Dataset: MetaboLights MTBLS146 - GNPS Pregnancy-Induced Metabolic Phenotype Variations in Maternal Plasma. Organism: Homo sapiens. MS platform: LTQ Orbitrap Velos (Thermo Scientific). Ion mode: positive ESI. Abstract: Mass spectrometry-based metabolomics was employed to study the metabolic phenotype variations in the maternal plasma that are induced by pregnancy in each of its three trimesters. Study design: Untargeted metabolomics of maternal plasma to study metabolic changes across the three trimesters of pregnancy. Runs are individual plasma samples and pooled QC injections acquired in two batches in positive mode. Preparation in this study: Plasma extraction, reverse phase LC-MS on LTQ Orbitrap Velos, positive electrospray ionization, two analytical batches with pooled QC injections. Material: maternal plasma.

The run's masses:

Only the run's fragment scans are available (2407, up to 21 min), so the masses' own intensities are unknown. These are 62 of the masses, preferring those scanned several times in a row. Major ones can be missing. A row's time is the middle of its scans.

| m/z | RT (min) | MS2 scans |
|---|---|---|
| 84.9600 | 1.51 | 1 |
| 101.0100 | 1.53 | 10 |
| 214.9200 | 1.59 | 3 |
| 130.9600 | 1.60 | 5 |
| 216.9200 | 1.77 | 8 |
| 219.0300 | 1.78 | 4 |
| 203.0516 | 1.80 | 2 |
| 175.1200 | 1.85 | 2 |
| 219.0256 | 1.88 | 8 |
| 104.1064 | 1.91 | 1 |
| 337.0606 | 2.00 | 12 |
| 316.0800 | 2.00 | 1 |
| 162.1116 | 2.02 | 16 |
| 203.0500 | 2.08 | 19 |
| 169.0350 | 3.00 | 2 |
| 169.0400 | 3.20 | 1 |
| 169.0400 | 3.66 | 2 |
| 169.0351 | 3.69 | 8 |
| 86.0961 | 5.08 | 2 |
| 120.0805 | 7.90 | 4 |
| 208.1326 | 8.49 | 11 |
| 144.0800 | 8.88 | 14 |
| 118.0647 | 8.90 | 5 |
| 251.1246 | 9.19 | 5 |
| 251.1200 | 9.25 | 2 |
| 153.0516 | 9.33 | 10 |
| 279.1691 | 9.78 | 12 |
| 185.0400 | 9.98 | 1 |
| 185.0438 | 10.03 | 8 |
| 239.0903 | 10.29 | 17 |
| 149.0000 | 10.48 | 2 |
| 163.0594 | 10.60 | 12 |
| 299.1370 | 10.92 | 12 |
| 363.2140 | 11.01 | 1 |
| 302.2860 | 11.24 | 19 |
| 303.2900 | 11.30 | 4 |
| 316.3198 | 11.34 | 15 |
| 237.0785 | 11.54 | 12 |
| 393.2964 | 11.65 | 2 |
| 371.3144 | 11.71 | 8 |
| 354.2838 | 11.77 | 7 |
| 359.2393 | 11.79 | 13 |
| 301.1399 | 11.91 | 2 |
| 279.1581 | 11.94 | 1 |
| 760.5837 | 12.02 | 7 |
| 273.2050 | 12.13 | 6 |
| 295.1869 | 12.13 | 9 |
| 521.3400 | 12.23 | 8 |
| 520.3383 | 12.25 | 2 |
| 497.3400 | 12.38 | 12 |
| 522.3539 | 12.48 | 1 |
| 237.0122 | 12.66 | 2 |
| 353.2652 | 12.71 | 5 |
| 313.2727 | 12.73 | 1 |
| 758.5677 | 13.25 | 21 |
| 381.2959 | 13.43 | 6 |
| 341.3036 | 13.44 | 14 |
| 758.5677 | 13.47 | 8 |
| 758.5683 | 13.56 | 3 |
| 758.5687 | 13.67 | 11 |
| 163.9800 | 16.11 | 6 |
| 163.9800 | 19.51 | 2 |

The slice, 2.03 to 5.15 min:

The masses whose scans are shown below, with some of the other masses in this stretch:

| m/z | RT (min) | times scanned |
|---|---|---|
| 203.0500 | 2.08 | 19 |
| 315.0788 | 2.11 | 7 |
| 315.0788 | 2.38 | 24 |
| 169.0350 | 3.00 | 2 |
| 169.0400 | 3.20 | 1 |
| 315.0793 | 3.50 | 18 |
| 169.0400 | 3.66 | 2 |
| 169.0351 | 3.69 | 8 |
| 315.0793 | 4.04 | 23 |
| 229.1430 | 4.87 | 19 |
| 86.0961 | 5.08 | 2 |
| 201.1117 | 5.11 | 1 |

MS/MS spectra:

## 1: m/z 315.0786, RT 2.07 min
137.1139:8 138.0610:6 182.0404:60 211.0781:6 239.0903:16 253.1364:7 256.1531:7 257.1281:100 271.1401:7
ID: Tentative composition C10H16N2NaO8+. A better scan would help confirm this. Much of the strong signal is not assigned to this ion.

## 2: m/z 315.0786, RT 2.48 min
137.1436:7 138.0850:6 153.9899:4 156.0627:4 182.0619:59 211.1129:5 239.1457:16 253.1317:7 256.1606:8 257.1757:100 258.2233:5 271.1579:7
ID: Tentative composition C10H16N2NaO8+. A better scan would help confirm this. Much of the strong signal is not assigned to this ion.

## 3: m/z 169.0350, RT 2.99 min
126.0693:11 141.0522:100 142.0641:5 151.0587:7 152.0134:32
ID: Tentative composition C5H5N4O3+. A better scan would help confirm this. Much of the strong signal is not assigned to this ion.

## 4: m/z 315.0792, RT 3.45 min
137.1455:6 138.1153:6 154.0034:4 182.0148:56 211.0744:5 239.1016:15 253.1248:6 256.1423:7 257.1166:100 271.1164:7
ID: Tentative composition C10H16N2NaO8+. A better scan would help confirm this. Much of the strong signal is not assigned to this ion.

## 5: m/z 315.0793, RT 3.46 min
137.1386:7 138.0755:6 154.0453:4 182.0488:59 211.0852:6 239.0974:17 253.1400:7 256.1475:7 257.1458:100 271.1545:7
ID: Tentative composition C10H16N2NaO8+. A better scan would help confirm this. Much of the strong signal is not assigned to this ion.

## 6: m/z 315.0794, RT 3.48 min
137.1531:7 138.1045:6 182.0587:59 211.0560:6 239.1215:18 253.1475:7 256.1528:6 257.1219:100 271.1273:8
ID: Tentative composition C10H16N2NaO8+. A better scan would help confirm this. Much of the strong signal is not assigned to this ion.

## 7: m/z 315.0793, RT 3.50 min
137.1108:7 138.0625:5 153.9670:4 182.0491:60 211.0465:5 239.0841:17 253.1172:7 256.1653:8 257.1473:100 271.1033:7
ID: Tentative composition C10H16N2NaO8+. A better scan would help confirm this. Much of the strong signal is not assigned to this ion.

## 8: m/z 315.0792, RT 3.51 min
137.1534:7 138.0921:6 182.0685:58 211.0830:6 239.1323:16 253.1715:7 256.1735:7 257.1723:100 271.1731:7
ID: Tentative composition C10H16N2NaO8+. A better scan would help confirm this. Much of the strong signal is not assigned to this ion.

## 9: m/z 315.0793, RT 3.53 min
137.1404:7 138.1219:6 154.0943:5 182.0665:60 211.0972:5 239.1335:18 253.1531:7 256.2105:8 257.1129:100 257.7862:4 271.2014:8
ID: Tentative composition C10H16N2NaO8+. A better scan would help confirm this. Much of the strong signal is not assigned to this ion.

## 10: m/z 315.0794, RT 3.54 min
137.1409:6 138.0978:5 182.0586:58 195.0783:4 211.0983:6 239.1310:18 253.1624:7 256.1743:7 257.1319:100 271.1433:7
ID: Tentative composition C10H16N2NaO8+. A better scan would help confirm this. Much of the strong signal is not assigned to this ion.

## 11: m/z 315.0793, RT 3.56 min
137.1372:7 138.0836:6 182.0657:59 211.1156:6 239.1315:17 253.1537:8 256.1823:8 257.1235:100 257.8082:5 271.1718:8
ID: Tentative composition C10H16N2NaO8+. A better scan would help confirm this. Much of the strong signal is not assigned to this ion.

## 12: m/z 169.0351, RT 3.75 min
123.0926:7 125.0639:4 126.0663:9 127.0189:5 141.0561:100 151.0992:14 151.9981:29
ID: Tentative composition C5H5N4O3+. A better scan would help confirm this. Much of the strong signal is not assigned to this ion.

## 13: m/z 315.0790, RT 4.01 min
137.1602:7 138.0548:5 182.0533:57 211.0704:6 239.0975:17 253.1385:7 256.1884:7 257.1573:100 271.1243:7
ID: The ion is C10H16N2NaO8+. A better scan would help confirm this. Much of the strong signal is not assigned to this ion.

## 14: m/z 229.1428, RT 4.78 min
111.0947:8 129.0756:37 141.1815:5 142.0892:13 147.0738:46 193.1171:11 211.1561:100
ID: Tentative composition C12H21O4+. A better scan would help confirm this. Much of the strong signal is not assigned to this ion.

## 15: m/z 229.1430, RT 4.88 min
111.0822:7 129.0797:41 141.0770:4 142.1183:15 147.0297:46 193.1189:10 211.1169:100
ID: The ion is C12H21O4+. A better scan would help confirm this. Much of the strong signal is not assigned to this ion.

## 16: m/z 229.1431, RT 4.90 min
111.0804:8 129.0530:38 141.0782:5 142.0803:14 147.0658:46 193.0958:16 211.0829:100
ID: The ion is C12H21O4+. A better scan would help confirm this. Much of the strong signal is not assigned to this ion.

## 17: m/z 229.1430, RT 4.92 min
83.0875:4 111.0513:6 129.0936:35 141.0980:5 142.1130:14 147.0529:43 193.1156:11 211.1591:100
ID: The ion is C12H21O4+. A better scan would help confirm this. Much of the strong signal is not assigned to this ion.

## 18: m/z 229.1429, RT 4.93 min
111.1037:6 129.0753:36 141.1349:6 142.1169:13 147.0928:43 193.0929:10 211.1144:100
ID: Tentative composition C12H21O4+. A better scan would help confirm this. Much of the strong signal is not assigned to this ion.

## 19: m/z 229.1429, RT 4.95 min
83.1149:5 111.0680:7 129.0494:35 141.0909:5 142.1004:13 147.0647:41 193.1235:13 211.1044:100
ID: Tentative composition C12H21O4+. A better scan would help confirm this. Much of the strong signal is not assigned to this ion.

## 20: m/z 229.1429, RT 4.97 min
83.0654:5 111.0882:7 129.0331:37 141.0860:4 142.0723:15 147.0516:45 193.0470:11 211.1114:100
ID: Tentative composition C12H21O4+. A better scan would help confirm this. Much of the strong signal is not assigned to this ion.

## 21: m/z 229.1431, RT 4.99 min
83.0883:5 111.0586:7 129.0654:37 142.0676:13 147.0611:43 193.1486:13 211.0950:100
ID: The ion is C12H21O4+. A better scan would help confirm this. Much of the strong signal is not assigned to this ion.

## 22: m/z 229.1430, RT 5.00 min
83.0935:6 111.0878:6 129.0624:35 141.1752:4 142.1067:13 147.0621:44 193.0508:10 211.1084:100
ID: The ion is C12H21O4+. A better scan would help confirm this. Much of the strong signal is not assigned to this ion.

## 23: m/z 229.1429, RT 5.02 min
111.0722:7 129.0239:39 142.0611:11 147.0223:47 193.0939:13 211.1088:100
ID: Tentative composition C12H21O4+. A better scan would help confirm this. Much of the strong signal is not assigned to this ion.

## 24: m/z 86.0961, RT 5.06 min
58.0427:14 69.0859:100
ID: Tentative composition C5H12N+. A better scan would help confirm this. Much of the strong signal is not assigned to this ion.

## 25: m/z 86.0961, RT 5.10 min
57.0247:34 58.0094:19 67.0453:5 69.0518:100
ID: The ion is C5H12N+. A better scan would help confirm this. Much of the strong signal is not assigned to this ion.

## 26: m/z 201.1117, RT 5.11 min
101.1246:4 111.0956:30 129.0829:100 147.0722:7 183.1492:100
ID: Tentative composition C10H17O4+. A better scan would help confirm this. Much of the strong signal is not assigned to this ion.

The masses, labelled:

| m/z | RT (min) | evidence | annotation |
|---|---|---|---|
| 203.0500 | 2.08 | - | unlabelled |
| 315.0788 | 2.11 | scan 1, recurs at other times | tentatively C10H16N2NaO8+ (the spectrum may be mixed) (perhaps background, or a peak's tail) |
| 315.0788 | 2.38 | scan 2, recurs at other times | tentatively C10H16N2NaO8+ (the spectrum may be mixed) (perhaps background, or a peak's tail) |
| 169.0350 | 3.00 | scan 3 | tentatively C5H5N4O3+ (the spectrum may be mixed) |
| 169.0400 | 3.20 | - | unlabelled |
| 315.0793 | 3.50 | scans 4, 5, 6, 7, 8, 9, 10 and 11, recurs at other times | tentatively C10H16N2NaO8+ (the spectrum may be mixed) (perhaps background, or a peak's tail) |
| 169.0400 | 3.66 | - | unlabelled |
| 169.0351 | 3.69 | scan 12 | tentatively C5H5N4O3+ (the spectrum may be mixed) |
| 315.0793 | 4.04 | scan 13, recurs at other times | probably C10H16N2NaO8+ (the spectrum may be mixed) (perhaps background, or a peak's tail) |
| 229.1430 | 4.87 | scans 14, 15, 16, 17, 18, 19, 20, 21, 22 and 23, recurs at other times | tentatively C12H21O4+ (the spectrum may be mixed) (perhaps background, or a peak's tail) |
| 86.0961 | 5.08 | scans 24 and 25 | tentatively C5H12N+ (the spectrum may be mixed) |
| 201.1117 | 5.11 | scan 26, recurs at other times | tentatively C10H17O4+ (the spectrum may be mixed) (perhaps background, or a peak's tail) |